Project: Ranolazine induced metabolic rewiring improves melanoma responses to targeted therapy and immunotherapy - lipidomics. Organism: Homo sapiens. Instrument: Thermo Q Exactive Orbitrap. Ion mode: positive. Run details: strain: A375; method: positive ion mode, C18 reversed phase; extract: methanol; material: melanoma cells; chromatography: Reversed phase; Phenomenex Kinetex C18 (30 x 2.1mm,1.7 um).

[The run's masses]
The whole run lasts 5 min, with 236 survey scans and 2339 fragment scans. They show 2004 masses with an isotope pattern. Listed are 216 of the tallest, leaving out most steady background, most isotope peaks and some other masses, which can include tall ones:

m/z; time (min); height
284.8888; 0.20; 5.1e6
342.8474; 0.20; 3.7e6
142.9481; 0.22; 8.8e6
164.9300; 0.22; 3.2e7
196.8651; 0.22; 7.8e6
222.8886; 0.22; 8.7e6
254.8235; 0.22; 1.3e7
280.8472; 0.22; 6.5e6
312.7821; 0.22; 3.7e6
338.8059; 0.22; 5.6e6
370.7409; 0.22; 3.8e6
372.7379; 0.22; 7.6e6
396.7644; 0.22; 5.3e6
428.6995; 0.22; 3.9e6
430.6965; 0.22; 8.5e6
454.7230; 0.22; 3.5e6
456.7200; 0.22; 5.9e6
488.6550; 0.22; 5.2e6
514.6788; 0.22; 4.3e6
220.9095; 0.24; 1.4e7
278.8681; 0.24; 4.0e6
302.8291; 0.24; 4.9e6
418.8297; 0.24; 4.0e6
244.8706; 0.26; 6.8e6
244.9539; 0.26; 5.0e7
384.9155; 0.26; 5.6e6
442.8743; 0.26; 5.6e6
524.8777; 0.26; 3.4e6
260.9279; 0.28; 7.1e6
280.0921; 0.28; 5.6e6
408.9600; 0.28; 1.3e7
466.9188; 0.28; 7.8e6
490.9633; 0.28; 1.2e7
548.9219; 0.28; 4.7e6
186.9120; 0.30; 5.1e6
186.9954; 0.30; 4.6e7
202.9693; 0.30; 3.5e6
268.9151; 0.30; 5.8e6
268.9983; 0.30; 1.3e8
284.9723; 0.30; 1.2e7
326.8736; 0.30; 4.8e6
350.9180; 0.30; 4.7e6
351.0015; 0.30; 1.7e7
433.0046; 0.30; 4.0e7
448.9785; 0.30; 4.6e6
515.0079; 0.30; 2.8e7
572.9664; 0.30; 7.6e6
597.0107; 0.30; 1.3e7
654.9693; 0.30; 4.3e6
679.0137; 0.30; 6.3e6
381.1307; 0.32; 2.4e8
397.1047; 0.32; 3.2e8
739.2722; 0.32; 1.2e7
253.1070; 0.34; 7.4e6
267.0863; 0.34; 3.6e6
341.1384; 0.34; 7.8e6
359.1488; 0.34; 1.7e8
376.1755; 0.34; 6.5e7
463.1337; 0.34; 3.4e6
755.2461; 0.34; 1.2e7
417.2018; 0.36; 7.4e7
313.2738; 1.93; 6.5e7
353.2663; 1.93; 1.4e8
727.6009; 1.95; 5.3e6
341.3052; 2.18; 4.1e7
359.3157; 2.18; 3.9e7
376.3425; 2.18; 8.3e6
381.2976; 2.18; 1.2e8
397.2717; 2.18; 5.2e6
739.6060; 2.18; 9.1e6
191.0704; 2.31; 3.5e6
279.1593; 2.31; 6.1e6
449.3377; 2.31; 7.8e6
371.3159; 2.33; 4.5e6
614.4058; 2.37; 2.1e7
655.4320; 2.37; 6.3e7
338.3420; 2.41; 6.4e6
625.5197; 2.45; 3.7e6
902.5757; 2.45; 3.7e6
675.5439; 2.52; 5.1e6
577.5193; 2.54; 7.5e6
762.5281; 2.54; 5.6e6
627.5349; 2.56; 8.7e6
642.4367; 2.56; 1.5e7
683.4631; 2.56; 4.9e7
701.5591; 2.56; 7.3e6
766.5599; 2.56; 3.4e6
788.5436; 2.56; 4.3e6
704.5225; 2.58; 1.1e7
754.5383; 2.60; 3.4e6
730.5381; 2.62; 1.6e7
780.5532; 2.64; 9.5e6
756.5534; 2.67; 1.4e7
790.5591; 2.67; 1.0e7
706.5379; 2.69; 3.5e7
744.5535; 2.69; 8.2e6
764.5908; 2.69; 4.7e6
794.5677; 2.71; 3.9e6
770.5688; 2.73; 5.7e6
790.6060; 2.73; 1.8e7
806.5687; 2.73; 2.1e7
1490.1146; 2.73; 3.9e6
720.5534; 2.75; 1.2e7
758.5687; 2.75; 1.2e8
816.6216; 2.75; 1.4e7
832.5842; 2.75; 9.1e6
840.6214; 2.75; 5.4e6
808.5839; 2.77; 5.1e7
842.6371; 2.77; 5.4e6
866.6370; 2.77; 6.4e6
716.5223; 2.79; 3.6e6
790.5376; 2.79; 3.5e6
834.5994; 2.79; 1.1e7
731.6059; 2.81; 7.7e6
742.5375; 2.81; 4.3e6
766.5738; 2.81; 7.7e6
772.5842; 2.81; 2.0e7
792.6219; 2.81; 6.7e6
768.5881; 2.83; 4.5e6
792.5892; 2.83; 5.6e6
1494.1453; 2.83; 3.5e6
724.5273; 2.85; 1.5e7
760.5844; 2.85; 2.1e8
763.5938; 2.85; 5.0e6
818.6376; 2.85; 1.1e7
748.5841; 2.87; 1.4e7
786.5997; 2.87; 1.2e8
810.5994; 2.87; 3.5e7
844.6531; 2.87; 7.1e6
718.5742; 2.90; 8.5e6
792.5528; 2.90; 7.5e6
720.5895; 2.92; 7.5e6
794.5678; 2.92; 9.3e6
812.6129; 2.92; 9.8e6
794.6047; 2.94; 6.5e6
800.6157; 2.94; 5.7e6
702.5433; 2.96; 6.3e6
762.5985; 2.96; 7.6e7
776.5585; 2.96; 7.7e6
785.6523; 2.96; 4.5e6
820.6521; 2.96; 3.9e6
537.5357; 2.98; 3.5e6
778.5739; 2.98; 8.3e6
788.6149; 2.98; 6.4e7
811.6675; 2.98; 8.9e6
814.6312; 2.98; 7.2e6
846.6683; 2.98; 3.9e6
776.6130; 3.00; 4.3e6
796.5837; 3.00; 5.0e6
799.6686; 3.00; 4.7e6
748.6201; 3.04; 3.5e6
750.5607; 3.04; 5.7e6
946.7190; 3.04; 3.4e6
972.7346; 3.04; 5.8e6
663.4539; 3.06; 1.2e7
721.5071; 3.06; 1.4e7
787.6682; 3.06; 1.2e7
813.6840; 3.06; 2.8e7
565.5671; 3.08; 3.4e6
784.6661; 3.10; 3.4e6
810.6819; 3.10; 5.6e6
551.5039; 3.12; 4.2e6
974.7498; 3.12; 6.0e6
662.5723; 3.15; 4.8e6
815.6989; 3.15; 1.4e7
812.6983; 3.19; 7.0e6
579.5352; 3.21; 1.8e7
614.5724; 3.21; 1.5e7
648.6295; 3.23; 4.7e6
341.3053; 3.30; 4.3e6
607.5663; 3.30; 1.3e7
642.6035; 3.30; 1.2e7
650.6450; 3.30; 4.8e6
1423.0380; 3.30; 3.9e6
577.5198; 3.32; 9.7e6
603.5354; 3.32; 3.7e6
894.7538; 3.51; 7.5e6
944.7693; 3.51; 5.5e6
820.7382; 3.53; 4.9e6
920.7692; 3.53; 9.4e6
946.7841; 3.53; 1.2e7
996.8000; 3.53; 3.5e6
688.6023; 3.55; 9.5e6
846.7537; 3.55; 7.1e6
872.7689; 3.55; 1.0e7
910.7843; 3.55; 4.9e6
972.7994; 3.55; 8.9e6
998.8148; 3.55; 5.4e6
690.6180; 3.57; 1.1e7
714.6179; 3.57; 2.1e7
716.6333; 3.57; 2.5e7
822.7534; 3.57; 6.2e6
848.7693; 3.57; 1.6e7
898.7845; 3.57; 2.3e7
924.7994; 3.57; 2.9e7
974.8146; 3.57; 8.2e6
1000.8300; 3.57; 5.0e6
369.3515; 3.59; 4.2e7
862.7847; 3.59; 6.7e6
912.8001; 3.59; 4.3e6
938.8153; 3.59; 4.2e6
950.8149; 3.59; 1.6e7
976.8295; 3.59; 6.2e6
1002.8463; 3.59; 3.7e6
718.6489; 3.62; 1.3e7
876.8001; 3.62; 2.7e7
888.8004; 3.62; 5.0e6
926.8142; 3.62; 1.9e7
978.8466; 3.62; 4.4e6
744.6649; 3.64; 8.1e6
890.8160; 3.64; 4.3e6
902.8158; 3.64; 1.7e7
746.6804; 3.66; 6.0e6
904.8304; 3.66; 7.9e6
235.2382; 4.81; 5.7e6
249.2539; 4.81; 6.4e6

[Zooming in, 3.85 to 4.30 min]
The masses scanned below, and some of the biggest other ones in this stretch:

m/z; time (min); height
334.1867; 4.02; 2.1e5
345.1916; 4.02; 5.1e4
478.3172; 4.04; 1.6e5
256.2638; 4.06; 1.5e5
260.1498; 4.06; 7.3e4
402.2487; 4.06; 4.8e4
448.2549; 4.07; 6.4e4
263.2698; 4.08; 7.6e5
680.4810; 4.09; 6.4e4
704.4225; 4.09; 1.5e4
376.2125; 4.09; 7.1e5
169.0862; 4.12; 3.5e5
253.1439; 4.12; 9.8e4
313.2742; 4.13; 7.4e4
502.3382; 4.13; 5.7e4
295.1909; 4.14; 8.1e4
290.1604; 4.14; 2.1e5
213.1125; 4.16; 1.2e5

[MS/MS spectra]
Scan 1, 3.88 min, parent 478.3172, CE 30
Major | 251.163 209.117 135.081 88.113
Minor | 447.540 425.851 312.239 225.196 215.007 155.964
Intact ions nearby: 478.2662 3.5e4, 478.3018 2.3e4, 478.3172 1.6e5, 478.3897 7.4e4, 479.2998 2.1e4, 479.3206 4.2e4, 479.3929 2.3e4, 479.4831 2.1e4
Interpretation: Tentative composition C27H44NO6+. The call may need more than this one scan. The spectrum may be mixed.

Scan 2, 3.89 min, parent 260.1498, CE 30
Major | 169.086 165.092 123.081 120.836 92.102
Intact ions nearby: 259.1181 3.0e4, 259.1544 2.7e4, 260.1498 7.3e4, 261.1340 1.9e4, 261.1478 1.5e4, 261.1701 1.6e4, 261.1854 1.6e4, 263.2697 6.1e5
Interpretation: Tentative composition C12H22NO5+.

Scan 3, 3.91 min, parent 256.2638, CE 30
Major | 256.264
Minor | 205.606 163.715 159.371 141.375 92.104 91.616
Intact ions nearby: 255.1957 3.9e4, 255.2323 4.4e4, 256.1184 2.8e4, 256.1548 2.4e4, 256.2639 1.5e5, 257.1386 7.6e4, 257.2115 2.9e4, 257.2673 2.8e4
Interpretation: Ion formula C16H34NO+; adduct and structure open. This scan alone may not settle the call.

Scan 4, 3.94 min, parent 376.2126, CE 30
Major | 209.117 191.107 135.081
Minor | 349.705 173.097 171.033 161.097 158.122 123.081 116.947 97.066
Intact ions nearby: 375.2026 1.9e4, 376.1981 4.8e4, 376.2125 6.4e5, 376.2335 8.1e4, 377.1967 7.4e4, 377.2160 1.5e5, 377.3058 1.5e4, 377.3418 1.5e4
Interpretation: Level 2: Bisphenol A (2,3-dihydroxypropyl) glycidyl ether | C21H26O5 | [M+NH4]+ | CC(C)(c1ccc(OCC(O)CO)cc1)c1ccc(OCC2CO2)cc1.
Peak formulas, by exact mass:
- m/z 135.081 C9H11O+
- m/z 161.097 C11H13O+
- m/z 173.097 C12H13O+
- m/z 191.107 C12H15O2+ (*C(C)(C)c1ccc(OCC2CO2)cc1)
- m/z 209.117 C12H17O3+ (*C(C)(C)c1ccc(OCC(O)CO)cc1)

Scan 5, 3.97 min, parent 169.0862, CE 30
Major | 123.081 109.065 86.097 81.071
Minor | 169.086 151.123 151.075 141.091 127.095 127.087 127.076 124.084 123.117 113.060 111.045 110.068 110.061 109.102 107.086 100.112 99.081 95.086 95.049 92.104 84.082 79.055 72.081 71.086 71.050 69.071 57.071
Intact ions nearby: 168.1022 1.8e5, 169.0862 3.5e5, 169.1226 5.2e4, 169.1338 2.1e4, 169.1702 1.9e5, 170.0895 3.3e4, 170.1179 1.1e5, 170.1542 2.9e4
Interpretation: Level 4: C9H13O3+.
Peak formulas, by exact mass:
- m/z 57.071 C4H9+
- m/z 69.071 C5H9+
- m/z 71.086 C5H11+ loss of C4H2O3
- m/z 79.055 C6H7+ loss of C3H6O3
- m/z 81.071 C6H9+ loss of C3H4O3
- m/z 95.086 C7H11+ loss of C2H2O3
- m/z 109.065 C7H9O+ loss of C2H4O2
- m/z 111.045 C6H7O2+ loss of C3H6O
- m/z 123.081 C8H11O+ loss of CH2O2
- m/z 127.076 C7H11O2+ loss of C2H2O
- m/z 141.091 C8H13O2+ loss of CO
- m/z 151.075 C9H11O2+ loss of H2O
- m/z 169.086 C9H13O3+ (precursor)

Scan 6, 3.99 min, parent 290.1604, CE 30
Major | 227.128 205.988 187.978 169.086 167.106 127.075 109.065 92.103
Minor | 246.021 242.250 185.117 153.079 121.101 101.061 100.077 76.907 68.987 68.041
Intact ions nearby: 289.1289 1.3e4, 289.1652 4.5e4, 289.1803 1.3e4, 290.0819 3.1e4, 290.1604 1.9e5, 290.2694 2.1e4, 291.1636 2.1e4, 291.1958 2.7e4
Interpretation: Tentative composition C13H24NO6+. The call may need more than this one scan.
Peak formulas, by exact mass:
- m/z 101.061 C5H9O2+
- m/z 109.065 C7H9O+
- m/z 121.101 C9H13+
- m/z 127.075 C7H11O2+
- m/z 153.079 C8H11NO2+•
- m/z 169.086 C9H13O3+
- m/z 185.117 C10H17O3+
- m/z 227.128 C12H19O4+ loss of CH5NO2

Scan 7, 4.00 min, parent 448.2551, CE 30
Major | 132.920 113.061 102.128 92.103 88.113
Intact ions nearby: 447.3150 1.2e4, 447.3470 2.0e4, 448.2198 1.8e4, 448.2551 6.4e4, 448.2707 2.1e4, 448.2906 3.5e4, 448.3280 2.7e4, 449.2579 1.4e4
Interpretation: Small ions: 113.061 C6H9O2+, 102.128 C6H16N+, 88.113 C5H14N+. The spectrum may be mixed.

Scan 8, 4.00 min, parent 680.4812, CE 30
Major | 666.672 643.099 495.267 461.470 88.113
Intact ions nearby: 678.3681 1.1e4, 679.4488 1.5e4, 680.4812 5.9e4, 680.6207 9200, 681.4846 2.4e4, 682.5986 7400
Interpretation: Ion formula C42H67NO4P+; adduct and structure open. Another ion of the same compound would help confirm this.

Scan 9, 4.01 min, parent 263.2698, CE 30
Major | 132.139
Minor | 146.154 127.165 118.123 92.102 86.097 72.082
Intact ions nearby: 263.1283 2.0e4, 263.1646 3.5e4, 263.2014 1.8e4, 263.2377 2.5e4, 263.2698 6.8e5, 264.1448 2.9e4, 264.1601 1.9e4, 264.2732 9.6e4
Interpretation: Possibly a dimer of the ion at 132.139. Small ions: 146.154 C8H20NO+, 132.139 C7H18NO+.

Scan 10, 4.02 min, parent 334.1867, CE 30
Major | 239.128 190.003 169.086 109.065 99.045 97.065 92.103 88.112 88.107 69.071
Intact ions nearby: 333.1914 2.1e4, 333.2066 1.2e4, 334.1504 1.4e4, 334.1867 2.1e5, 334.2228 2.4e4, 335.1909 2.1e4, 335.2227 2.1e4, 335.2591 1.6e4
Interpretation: Tentative composition C15H28NO7+. This scan alone may not settle the call.
Peak formulas, by exact mass:
- m/z 69.071 C5H9+
- m/z 97.065 C6H9O+
- m/z 99.045 C5H7O2+
- m/z 109.065 C7H9O+
- m/z 169.086 C9H13O3+
- m/z 239.128 C13H19O4+

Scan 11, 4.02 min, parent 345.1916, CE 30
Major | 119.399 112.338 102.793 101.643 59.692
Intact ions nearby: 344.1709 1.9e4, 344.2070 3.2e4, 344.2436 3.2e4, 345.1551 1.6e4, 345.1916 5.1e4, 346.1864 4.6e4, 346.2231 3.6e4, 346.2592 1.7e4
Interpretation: Tentative composition C17H29O7+. Another ion of the same compound would help confirm this. Some main peaks are unassigned, so the spectrum may be mixed.

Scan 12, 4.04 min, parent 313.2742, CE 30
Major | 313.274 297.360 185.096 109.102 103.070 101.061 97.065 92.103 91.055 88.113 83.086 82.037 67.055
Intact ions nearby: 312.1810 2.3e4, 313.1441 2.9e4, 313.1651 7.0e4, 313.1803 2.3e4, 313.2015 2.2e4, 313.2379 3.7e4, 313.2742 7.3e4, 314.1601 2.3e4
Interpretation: Ion formula C19H37O3+; adduct and structure open. This scan alone may not settle the call. The spectrum may be mixed.
Peak formulas, by exact mass:
- m/z 67.055 C5H7+
- m/z 83.086 C6H11+
- m/z 91.055 C7H7+
- m/z 97.065 C6H9O+
- m/z 101.061 C5H9O2+
- m/z 109.102 C8H13+
- m/z 313.274 C19H37O3+ (precursor)

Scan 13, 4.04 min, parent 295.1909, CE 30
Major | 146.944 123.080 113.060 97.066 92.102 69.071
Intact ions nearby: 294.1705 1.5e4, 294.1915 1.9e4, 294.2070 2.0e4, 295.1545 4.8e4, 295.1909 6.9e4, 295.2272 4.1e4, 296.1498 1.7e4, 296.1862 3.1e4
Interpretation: Tentative composition C17H27O4+. The spectrum may be mixed.
Structure candidates for C17H26O4 [M+H]+, most likely first:
- CC(C)=CCCC1(C)OC2(CC1O)OC(C(C)C)=CC2=O, p=11%
- none of these, p=89%
Peak formulas, by exact mass:
- m/z 69.071 C5H9+
- m/z 97.066 C6H9O+
- m/z 113.060 C6H9O2+
- m/z 123.080 C8H11O+

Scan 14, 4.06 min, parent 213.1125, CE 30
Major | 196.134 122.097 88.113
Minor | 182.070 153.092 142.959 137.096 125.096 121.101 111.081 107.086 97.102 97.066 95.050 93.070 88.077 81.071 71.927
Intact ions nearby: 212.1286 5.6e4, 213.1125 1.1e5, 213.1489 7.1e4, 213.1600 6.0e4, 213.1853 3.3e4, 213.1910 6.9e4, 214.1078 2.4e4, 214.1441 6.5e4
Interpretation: Tentative composition C11H17O4+. The call may need more than this one scan. Some main peaks are unassigned, so the spectrum may be mixed. The spectrum may be mixed.

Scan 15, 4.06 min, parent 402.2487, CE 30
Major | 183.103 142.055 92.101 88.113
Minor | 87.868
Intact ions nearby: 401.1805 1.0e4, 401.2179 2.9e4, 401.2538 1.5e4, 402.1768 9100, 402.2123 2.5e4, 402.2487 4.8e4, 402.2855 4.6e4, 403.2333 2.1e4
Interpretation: Formula candidates: C20H36NO7+ 0.30. Small ions: 88.113 C5H14N+. The spectrum may be mixed.

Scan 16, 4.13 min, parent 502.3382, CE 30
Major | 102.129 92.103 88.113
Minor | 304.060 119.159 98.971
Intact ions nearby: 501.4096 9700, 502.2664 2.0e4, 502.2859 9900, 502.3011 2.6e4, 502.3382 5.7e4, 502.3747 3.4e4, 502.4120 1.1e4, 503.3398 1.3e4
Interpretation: Small ions: 102.129 C6H16N+, 88.113 C5H14N+. The spectrum may be mixed.

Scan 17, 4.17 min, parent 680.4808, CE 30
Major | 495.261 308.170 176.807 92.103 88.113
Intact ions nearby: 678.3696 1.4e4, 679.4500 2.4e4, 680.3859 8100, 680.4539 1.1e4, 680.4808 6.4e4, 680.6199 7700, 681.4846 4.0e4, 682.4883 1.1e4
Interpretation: Tentative composition C42H67NO4P+. Another ion of the same compound would help confirm this. Some main peaks are unassigned, so the spectrum may be mixed.

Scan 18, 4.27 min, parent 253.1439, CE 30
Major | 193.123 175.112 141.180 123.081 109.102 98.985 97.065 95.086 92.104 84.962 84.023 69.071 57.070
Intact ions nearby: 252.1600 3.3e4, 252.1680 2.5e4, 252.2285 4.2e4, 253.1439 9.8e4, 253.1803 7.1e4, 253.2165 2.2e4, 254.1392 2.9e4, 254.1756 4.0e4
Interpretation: Tentative composition C14H21O4+. This scan alone may not settle the call. The spectrum may be mixed.
Peak formulas, by exact mass:
- m/z 57.070 C4H9+
- m/z 69.071 C5H9+
- m/z 95.086 C7H11+
- m/z 97.065 C6H9O+
- m/z 109.102 C8H13+
- m/z 123.081 C8H11O+
- m/z 193.123 C12H17O2+ loss of C2H4O2

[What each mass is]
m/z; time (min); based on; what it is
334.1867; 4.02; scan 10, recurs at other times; tentatively C15H28NO7+ (perhaps background, or a peak's tail)
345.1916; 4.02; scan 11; tentatively C17H29O7+ (the spectrum may be mixed)
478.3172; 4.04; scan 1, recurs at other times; tentatively C27H44NO6+ (the spectrum may be mixed) (perhaps background, or a peak's tail)
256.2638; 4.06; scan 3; probably C16H34NO+
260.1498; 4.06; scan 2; tentatively C12H22NO5+
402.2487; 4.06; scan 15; not assigned
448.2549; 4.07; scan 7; not assigned
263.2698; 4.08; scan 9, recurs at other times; not assigned (perhaps background, or a peak's tail)
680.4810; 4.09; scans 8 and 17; probably C42H67NO4P+
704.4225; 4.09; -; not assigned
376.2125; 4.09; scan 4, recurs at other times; putatively Bisphenol A (2,3-dihydroxypropyl) glycidyl ether, C21H26O5 [M+NH4]+, usually a lab contaminant (perhaps background, or a peak's tail)
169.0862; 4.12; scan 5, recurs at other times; C9H13O3+ (perhaps background, or a peak's tail)
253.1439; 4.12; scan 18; tentatively C14H21O4+ (the spectrum may be mixed)
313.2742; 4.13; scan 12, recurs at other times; probably C19H37O3+ (the spectrum may be mixed) (perhaps background, or a peak's tail)
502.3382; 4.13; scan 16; not assigned
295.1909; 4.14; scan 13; tentatively C17H27O4+ (the spectrum may be mixed)
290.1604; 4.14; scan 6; tentatively C13H24NO6+
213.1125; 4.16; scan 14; tentatively C11H17O4+ (the spectrum may be mixed)